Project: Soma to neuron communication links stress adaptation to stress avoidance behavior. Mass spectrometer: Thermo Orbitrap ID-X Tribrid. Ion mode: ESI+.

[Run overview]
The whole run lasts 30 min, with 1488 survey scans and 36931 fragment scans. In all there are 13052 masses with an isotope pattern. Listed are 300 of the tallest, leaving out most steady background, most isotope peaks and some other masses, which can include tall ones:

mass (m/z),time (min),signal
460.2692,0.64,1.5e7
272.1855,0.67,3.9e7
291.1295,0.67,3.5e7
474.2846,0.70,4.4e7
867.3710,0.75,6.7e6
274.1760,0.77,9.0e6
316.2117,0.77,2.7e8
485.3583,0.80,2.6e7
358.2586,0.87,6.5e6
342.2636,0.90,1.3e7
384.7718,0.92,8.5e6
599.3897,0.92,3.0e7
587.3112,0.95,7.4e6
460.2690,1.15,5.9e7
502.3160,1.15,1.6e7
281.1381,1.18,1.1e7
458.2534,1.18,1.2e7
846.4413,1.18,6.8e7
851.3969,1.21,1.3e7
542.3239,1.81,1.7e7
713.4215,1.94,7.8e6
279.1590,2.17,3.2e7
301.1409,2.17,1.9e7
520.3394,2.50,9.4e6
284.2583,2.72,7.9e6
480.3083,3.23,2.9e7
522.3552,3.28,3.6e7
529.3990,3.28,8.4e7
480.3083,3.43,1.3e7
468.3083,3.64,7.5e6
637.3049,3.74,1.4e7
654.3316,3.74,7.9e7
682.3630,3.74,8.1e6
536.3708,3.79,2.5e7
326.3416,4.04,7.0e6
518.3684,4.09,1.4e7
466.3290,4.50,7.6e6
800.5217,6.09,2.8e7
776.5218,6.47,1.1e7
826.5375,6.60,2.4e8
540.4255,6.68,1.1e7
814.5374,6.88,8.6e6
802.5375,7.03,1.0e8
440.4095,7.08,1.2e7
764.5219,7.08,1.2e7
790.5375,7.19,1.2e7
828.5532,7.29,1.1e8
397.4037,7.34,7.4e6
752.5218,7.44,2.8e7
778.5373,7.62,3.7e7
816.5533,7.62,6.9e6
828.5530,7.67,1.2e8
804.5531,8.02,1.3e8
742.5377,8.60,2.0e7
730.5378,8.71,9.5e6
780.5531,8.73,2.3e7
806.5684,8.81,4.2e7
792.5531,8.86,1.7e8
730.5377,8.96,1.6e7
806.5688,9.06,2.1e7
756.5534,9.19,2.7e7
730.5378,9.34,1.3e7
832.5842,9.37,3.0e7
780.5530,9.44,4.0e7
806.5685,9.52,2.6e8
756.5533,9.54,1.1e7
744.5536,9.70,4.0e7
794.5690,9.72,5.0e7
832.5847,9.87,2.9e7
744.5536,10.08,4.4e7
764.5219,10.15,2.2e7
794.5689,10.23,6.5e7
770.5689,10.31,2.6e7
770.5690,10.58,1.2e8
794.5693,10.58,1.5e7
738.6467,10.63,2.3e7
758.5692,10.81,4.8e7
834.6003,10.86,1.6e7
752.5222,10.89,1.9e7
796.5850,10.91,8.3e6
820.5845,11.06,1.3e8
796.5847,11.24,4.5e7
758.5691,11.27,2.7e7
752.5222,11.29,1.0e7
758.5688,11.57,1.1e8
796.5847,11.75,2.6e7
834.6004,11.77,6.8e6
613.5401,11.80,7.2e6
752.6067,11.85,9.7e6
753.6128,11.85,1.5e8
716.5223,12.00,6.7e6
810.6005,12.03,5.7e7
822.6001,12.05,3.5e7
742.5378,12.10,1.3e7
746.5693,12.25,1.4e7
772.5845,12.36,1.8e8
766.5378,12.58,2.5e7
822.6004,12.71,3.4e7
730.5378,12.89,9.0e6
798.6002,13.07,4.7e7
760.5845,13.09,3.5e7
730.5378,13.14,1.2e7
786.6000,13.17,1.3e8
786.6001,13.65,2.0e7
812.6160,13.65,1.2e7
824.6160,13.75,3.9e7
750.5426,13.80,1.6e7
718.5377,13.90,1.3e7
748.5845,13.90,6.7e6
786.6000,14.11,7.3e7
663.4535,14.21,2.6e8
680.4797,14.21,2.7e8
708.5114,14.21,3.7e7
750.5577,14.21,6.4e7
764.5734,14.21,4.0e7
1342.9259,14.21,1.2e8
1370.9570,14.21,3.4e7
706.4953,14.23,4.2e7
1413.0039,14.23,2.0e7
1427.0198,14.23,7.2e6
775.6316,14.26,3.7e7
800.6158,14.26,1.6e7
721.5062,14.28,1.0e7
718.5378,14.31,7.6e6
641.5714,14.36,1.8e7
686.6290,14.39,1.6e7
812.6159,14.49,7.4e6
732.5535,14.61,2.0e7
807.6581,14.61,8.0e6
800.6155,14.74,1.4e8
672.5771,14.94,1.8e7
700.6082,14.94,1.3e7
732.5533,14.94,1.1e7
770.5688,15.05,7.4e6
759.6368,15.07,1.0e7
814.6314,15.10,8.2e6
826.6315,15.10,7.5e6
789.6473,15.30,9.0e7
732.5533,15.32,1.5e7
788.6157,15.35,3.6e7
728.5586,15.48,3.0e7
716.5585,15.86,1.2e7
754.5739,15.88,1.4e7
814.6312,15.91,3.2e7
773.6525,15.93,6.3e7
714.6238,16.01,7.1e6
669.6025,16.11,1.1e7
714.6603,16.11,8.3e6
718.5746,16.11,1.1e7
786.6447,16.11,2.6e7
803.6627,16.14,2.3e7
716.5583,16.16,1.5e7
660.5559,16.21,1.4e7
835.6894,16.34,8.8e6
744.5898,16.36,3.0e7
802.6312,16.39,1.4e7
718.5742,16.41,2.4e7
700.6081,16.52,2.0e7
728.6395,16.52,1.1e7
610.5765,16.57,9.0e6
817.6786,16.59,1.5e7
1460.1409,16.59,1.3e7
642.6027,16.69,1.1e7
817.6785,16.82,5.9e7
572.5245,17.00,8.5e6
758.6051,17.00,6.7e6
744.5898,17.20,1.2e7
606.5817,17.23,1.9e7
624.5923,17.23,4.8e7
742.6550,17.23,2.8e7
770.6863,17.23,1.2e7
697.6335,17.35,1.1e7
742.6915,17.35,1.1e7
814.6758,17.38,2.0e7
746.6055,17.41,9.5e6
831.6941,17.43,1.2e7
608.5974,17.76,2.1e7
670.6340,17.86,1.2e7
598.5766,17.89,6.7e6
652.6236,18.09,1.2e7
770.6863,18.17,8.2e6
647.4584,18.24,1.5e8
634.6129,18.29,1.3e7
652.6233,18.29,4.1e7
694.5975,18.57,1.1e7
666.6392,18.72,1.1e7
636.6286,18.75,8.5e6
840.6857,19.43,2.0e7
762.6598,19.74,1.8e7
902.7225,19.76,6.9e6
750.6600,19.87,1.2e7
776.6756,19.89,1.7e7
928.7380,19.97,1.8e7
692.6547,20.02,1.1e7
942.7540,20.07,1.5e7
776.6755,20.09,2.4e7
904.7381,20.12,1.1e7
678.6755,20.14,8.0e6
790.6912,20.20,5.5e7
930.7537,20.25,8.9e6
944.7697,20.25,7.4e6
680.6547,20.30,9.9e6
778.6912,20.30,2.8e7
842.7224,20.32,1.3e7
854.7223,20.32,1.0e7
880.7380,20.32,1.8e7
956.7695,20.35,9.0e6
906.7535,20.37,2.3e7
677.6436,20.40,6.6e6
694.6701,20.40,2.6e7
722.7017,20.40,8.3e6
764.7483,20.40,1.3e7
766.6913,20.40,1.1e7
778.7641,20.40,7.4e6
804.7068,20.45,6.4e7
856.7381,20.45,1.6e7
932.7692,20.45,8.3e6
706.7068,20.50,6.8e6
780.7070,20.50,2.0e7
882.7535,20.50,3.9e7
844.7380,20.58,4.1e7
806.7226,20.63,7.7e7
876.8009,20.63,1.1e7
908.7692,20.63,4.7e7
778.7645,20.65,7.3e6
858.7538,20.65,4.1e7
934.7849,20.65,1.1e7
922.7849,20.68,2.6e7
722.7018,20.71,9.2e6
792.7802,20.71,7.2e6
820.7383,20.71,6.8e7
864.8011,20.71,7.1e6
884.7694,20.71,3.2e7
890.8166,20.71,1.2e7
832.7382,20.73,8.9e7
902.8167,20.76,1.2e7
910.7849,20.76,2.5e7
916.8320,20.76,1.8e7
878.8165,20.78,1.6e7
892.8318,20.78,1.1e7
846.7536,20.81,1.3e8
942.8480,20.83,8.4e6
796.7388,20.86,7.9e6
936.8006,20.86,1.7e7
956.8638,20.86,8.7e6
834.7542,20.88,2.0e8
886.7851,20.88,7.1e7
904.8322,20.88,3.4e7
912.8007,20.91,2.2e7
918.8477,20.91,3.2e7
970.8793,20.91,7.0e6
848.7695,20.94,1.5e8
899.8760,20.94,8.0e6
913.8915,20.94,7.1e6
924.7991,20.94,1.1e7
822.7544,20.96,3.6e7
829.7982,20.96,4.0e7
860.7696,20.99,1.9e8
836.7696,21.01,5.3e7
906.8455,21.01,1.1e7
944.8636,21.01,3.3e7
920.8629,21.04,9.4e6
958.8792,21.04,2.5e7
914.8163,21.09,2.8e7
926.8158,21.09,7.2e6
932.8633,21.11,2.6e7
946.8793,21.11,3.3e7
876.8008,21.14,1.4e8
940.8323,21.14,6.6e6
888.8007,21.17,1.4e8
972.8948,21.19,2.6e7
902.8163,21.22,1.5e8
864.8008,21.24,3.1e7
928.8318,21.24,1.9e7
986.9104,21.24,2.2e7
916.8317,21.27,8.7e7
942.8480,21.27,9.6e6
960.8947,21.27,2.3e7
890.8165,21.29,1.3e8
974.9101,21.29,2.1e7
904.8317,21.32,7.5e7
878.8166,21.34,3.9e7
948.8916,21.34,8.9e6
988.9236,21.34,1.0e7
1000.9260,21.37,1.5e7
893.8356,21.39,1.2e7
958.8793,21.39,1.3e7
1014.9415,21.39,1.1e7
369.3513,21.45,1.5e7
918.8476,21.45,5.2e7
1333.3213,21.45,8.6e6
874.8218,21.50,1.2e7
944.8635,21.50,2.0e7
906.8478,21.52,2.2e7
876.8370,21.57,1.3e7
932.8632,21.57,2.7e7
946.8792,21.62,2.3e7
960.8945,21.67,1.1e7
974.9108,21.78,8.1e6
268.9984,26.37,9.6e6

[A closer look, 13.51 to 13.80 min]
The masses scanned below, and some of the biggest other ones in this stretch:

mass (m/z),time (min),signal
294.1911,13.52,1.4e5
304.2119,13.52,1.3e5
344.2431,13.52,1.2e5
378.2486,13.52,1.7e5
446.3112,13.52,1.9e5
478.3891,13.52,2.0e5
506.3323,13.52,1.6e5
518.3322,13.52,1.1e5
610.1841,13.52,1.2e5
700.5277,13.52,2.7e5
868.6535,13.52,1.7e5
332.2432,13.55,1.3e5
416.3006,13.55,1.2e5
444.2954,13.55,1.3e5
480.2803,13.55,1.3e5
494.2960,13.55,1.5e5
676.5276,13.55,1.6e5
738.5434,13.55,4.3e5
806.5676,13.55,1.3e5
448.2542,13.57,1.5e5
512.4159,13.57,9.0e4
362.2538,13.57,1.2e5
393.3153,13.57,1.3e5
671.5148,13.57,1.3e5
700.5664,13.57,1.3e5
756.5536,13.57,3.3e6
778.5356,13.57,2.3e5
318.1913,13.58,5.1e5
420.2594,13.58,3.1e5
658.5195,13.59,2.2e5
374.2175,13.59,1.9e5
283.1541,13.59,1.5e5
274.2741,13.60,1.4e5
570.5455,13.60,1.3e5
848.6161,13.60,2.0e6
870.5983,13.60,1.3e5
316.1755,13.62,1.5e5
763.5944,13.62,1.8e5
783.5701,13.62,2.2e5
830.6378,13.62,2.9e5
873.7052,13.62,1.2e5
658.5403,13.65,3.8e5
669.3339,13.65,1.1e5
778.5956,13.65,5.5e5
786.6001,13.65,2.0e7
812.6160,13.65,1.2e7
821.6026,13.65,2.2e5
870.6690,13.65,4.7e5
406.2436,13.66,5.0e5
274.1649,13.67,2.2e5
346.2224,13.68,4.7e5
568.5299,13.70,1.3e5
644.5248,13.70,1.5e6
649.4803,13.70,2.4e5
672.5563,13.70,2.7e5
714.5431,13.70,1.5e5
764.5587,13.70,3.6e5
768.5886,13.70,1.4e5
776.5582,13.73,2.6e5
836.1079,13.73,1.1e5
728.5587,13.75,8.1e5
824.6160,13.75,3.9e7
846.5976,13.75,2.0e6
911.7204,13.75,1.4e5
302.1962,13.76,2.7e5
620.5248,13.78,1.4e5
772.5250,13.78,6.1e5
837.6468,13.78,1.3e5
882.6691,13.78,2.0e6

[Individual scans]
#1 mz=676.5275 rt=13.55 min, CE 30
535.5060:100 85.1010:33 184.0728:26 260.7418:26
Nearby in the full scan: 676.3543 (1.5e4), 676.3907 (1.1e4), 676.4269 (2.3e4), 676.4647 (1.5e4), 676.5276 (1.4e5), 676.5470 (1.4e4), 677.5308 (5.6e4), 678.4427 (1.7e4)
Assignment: Composition C37H75NO7P+; not identified further. Estimated probability 0.97.
Peaks: m/z 535.5060 C35H67O3+ | m/z 184.0728 C5H15NO4P+ | m/z 85.1010 C6H13+

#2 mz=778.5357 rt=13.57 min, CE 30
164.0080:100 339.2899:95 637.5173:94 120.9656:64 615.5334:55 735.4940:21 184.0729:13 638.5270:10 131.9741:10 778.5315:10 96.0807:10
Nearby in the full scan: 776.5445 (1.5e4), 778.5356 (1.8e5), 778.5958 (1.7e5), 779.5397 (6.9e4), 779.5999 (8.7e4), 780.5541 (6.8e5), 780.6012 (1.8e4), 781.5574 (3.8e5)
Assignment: Composition C42H78NNaO8P+; not identified further. Estimated probability 0.94.
Peaks: m/z 778.5315 C42H78NNaO8P+ (precursor) | m/z 735.4940 C40H73NaO8P+ | m/z 638.5270 C38H73NO4P+ | m/z 615.5334 C40H71O4+ | m/z 339.2899 C22H38NNa+• | m/z 164.0080 C2H8NNaO4P+ | m/z 96.0807 C6H10N+

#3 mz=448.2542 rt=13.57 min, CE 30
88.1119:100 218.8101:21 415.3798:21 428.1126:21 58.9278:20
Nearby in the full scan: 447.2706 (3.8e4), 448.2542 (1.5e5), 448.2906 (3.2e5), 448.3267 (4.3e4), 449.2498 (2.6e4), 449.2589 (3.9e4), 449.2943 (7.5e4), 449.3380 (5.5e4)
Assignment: By mass alone: 88.1119 C5H14N+. No confident formula. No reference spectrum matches. The spectrum may be mixed.

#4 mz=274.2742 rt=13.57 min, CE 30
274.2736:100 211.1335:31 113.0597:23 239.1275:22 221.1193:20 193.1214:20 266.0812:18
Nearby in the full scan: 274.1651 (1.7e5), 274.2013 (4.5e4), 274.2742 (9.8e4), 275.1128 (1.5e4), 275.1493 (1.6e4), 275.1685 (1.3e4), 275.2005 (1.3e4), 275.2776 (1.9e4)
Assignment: Ion formula probably C16H36NO2+. The spectrum may be mixed.

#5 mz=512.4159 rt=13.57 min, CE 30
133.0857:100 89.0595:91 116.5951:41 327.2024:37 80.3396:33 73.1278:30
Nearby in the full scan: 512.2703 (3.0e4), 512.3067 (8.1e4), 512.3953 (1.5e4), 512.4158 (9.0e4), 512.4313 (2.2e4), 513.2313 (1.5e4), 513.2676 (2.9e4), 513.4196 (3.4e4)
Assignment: C26H58NO8+; most likely C26H54O8 as [M+NH4]+. No structure assigned. Estimated probability 0.96. The spectrum may be mixed.
Peaks: m/z 133.0857 C6H13O3+ | m/z 89.0595 C4H9O2+

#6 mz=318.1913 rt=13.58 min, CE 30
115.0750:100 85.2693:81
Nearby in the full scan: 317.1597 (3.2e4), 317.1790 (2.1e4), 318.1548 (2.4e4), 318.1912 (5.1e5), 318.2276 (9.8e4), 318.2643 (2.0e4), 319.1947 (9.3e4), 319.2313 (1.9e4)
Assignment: Composition C15H28NO6+; not identified further. This scan alone may not settle the call. Estimated probability 0.93.
Peaks: m/z 115.0750 C6H11O2+

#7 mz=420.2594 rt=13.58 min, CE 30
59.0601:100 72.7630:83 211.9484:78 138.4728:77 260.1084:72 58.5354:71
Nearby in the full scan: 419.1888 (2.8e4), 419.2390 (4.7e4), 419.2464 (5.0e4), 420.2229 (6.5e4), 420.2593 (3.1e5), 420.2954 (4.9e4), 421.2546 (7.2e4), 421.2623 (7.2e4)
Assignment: Ion formula probably C20H38NO8+. This scan alone may not settle the call. Much of the strong signal is not assigned to this ion.

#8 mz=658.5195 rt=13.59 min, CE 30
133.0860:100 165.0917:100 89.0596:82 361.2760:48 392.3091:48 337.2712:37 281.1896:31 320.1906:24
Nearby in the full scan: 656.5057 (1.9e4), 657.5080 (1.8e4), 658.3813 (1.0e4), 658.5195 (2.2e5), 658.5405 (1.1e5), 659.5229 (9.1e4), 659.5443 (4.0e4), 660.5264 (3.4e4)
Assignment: By mass alone: 133.0860 C6H13O3+, 89.0596 C4H9O2+. Often a marker: 133.0860 (polyethylene glycol unit), 89.0596 (polyethylene glycol unit); isomers are possible. No confident formula. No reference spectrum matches.

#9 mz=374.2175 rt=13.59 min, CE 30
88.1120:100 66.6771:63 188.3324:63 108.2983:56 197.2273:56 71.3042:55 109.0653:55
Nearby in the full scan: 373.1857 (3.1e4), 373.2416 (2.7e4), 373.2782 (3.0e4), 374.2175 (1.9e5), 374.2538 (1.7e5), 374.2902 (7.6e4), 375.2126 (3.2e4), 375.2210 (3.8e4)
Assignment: Ion formula probably C18H32NO7+. This scan alone may not settle the call. Much of the strong signal is not assigned to this ion. The spectrum may be mixed.

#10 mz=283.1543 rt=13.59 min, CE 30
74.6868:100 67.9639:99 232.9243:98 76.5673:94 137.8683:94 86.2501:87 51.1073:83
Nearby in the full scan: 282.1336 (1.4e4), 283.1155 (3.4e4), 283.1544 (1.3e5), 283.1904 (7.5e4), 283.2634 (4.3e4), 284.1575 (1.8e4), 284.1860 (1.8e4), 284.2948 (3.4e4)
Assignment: Ion formula probably C15H23O5+. This scan alone may not settle the call. Much of the strong signal is not assigned to this ion. The spectrum may be mixed.

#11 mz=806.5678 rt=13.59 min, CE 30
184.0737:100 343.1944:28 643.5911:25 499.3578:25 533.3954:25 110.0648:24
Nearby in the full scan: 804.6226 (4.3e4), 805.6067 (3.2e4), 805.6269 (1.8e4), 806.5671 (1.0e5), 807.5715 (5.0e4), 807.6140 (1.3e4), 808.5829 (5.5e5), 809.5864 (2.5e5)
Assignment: Composition C44H82NNaO8P+; not identified further. This ion alone may not settle the call. Estimated probability 0.97.
Peaks: m/z 533.3954 C29H58O6P+

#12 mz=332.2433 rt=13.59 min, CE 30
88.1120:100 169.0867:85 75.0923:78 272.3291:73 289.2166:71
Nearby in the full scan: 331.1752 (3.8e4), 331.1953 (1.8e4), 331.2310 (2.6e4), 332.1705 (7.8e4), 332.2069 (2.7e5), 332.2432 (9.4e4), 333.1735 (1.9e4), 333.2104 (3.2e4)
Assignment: Ion formula probably C17H34NO5+. This scan alone may not settle the call. Much of the strong signal is not assigned to this ion. The spectrum may be mixed.

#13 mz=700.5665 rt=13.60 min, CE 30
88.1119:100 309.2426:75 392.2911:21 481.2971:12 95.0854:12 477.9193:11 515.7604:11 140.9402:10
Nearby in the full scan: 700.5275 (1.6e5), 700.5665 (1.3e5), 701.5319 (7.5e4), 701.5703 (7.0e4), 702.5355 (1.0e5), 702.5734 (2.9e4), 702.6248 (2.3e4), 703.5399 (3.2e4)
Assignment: Candidate ion formulas, none certain: C47H74NO3+ 0.51. If C47H74NO3+: assigned product ions: 309.2426 C19H33O3+, 95.0854 C7H11+. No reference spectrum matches. The spectrum may be mixed.

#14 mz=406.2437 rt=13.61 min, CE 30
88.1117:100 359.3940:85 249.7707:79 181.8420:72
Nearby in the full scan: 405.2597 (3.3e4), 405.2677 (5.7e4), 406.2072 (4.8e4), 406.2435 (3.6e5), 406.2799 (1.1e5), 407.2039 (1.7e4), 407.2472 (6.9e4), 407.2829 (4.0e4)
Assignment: Ion formula probably C19H36NO8+. This scan alone may not settle the call. Much of the strong signal is not assigned to this ion.

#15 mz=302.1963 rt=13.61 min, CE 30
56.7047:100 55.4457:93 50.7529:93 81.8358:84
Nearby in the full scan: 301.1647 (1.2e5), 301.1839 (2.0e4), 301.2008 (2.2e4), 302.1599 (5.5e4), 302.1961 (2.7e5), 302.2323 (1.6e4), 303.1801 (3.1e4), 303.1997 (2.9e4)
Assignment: Ion formula probably C15H28NO5+. This scan alone may not settle the call. Much of the strong signal is not assigned to this ion.

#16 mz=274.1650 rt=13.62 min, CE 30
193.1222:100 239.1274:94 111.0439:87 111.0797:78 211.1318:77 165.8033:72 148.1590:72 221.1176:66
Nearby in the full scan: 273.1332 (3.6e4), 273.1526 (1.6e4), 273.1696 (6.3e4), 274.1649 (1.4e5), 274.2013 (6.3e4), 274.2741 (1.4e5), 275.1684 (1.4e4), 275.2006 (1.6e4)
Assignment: Ion formula probably C13H24NO5+. This scan alone may not settle the call. Estimated probability 0.82. The spectrum may be mixed.
Peaks: m/z 239.1274 C13H19O4+ | m/z 221.1176 C13H17O3+ | m/z 211.1318 C12H19O3+ | m/z 193.1222 C12H17O2+ | m/z 111.0797 C7H11O+ | m/z 111.0439 C6H7O2+

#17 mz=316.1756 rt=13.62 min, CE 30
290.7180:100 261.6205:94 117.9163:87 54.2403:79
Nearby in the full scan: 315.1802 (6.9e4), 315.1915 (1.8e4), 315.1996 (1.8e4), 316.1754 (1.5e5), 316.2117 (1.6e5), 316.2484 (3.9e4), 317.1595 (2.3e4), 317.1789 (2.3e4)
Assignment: Ion formula probably C15H26NO6+. This ion alone may not settle the call. Much of the strong signal is not assigned to this ion. The spectrum may be mixed.

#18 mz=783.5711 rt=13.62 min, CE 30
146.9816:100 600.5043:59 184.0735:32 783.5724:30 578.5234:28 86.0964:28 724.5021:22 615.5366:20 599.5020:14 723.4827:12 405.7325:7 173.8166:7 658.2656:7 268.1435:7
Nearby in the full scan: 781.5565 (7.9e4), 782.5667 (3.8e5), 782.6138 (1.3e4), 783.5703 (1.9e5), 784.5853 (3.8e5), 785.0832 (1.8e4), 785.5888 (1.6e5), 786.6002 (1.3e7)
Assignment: Probably PC 34:1, C42H82NO8P, as [M+Na]+. The selected precursor is its M+1 isotope peak. Estimated probability 0.72.

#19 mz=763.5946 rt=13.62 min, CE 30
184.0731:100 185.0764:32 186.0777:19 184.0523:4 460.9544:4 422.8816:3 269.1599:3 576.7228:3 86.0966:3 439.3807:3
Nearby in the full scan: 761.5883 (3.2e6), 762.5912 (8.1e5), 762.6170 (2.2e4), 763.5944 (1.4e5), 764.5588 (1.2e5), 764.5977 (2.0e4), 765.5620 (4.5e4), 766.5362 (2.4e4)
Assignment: Ion formula probably C41H84N2O8P+. Estimated probability 0.68.
Peaks: m/z 184.0731 C5H15NO4P+

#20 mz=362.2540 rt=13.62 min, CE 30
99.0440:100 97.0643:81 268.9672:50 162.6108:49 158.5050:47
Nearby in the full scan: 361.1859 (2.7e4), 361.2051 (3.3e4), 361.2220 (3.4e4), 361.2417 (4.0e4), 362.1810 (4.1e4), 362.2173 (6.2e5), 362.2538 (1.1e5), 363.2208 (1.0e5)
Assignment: Ion formula probably C18H36NO6+. This scan alone may not settle the call. Estimated probability 0.88. The spectrum may be mixed.
Peaks: m/z 99.0440 C5H7O2+ | m/z 97.0643 C6H9O+

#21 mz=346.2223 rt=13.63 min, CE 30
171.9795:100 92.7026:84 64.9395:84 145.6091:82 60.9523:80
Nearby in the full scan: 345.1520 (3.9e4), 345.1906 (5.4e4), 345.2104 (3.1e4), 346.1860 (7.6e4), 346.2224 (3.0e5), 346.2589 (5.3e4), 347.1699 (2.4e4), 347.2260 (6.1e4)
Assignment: Ion formula probably C17H32NO6+. This scan alone may not settle the call. Much of the strong signal is not assigned to this ion.

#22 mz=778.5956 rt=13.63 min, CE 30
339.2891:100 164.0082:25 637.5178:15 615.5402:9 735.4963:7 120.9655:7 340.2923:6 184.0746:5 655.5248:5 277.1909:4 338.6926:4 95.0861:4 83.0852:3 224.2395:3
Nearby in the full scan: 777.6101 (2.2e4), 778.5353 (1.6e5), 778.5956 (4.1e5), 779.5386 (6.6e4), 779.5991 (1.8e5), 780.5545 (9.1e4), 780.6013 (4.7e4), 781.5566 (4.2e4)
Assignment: Ion formula probably C42H85NO9P+.
Peaks: m/z 655.5248 C35H76O8P+ | m/z 339.2891 C21H39O3+

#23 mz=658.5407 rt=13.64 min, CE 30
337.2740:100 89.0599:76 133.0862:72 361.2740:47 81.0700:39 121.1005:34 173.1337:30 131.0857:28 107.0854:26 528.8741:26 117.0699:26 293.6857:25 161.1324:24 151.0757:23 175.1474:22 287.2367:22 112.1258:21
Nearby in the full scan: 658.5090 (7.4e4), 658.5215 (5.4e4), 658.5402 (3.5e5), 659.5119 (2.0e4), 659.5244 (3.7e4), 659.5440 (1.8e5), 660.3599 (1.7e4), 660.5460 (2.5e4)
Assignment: Ion formula probably C41H72NO5+.
Peaks: m/z 361.2740 C23H37O3+ | m/z 337.2740 C21H37O3+ | m/z 287.2367 C20H31O+ | m/z 175.1474 C13H19+ | m/z 161.1324 C12H17+ | m/z 151.0757 C9H11O2+ | m/z 131.0857 C10H11+ | m/z 121.1005 C9H13+ | m/z 117.0699 C9H9+ | m/z 107.0854 C8H11+ | m/z 81.0700 C6H9+

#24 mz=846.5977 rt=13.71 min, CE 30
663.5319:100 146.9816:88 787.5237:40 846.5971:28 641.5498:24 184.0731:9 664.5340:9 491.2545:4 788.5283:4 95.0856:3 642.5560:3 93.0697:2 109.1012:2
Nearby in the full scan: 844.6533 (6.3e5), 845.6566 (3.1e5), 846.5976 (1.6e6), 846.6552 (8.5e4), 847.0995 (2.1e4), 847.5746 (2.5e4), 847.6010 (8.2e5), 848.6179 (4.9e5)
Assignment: Ion formula probably C47H86NNaO8P+.
Peaks: m/z 846.5971 C47H86NNaO8P+ (precursor) | m/z 787.5237 C44H77NaO8P+ | m/z 641.5498 C42H73O4+ | m/z 146.9816 C2H5NaO4P+

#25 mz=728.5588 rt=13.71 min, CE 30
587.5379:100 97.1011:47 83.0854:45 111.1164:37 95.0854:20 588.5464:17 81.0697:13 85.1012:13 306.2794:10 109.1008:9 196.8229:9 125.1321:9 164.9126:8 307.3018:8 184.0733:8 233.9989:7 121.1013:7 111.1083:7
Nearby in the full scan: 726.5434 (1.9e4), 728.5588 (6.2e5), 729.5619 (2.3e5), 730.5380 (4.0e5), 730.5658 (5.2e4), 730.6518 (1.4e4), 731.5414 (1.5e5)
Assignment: Composition C41H79NO7P+; not identified further. Estimated probability 0.98.
Peaks: m/z 588.5464 C35H75NO3P+ | m/z 587.5379 C39H71O3+ | m/z 306.2794 C20H36NO+ | m/z 184.0733 C5H15NO4P+ | m/z 125.1321 C9H17+ | m/z 121.1013 C9H13+ | m/z 111.1164 C8H15+ | m/z 109.1008 C8H13+ | m/z 97.1011 C7H13+ | m/z 95.0854 C7H11+ | m/z 85.1012 C6H13+ | m/z 83.0854 C6H11+ | m/z 81.0697 C6H9+

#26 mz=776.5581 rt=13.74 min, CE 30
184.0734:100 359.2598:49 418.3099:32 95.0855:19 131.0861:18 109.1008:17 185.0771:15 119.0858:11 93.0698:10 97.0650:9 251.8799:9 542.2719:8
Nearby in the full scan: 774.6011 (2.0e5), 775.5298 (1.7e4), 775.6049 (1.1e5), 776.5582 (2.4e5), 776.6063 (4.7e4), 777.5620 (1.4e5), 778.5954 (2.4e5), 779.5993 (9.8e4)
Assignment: Composition C45H79NO7P+; not identified further. Estimated probability 0.98.
Peaks: m/z 418.3099 C29H40NO+ | m/z 359.2598 C26H33N+• | m/z 184.0734 C5H15NO4P+ | m/z 131.0861 C10H11+ | m/z 119.0858 C9H11+ | m/z 109.1008 C8H13+ | m/z 97.0650 C6H9O+ | m/z 95.0855 C7H11+ | m/z 93.0698 C7H9+

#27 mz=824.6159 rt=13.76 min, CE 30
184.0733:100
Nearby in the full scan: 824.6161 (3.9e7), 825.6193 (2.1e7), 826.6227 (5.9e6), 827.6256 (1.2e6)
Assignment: C47H87NO8P+; most likely C47H86NO8P as [M+H]+. No structure assigned. Estimated probability 1.00.
Peaks: m/z 184.0733 C5H15NO4P+

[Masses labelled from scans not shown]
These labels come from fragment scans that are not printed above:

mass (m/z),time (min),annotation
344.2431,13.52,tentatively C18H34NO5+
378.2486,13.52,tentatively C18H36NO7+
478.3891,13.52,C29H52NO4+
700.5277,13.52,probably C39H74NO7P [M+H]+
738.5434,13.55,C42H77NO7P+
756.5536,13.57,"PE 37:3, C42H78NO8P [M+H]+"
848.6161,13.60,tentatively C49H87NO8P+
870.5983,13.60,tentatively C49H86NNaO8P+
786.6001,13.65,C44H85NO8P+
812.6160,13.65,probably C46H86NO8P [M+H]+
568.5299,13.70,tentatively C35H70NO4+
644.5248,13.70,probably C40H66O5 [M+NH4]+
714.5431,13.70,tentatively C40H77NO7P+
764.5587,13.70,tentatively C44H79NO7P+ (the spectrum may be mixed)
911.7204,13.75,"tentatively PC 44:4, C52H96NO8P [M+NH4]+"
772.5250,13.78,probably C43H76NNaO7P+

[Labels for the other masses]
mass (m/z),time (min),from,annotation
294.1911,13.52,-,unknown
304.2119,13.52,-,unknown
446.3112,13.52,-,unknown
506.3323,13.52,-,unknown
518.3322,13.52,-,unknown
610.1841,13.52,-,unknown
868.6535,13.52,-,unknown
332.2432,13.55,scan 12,tentatively C17H34NO5+ (the spectrum may be mixed)
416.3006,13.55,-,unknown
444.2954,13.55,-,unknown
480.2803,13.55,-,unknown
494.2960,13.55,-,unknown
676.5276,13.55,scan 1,C37H75NO7P+
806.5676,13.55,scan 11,probably C44H82NNaO8P+
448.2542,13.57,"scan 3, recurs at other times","unknown (perhaps background, or a peak's tail)"
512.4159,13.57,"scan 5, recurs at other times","probably C26H54O8 [M+NH4]+ (the spectrum may be mixed) (perhaps background, or a peak's tail)"
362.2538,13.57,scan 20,tentatively C18H36NO6+ (the spectrum may be mixed)
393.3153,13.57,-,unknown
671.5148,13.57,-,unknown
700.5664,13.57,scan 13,unknown
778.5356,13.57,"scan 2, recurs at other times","C42H78NNaO8P+ (perhaps background, or a peak's tail)"
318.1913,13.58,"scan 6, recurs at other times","probably C15H28NO6+ (perhaps background, or a peak's tail)"
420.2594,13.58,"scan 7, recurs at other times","tentatively C20H38NO8+ (the spectrum may be mixed) (perhaps background, or a peak's tail)"
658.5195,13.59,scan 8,unknown
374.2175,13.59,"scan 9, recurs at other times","tentatively C18H32NO7+ (the spectrum may be mixed) (perhaps background, or a peak's tail)"
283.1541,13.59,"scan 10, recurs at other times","tentatively C15H23O5+ (the spectrum may be mixed) (perhaps background, or a peak's tail)"
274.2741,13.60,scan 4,tentatively C16H36NO2+ (the spectrum may be mixed)
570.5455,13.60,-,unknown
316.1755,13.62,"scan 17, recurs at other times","tentatively C15H26NO6+ (the spectrum may be mixed) (perhaps background, or a peak's tail)"
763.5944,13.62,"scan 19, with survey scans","probably an isotope peak of 760.5847, and not the ion that its scan alone suggests"
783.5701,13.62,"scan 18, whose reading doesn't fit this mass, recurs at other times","unknown (perhaps background, or a peak's tail)"
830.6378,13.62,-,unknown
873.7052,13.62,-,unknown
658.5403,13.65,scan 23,tentatively C41H72NO5+
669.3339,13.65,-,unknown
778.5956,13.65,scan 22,tentatively C42H85NO9P+
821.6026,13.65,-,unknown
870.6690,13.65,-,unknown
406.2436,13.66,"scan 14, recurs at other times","tentatively C19H36NO8+ (the spectrum may be mixed) (perhaps background, or a peak's tail)"
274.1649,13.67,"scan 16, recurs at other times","tentatively C13H24NO5+ (the spectrum may be mixed) (perhaps background, or a peak's tail)"
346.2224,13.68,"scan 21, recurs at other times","tentatively C17H32NO6+ (the spectrum may be mixed) (perhaps background, or a peak's tail)"
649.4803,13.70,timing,probably [M+Na]+ of the molecule that gives 644.5248 (C40H66O5)
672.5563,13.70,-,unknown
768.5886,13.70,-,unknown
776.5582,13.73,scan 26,C45H79NO7P+
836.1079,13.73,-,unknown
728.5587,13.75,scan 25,C41H79NO7P+
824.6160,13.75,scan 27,probably C47H86NO8P [M+H]+
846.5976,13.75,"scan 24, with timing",probably [M+Na]+ of the molecule that gives 824.6160 (C47H86NO8P)
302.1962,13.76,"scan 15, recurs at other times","tentatively C15H28NO5+ (the spectrum may be mixed) (perhaps background, or a peak's tail)"
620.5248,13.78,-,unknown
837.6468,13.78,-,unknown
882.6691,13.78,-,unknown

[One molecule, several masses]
- At 13.70 min, 2 masses probably come from one molecule, C40H66O5: 644.5248 [M+NH4]+ and 649.4803 [M+Na]+.
- At 13.75 min, 2 masses probably come from one molecule, C47H86NO8P: 824.6160 [M+H]+ and 846.5976 [M+Na]+.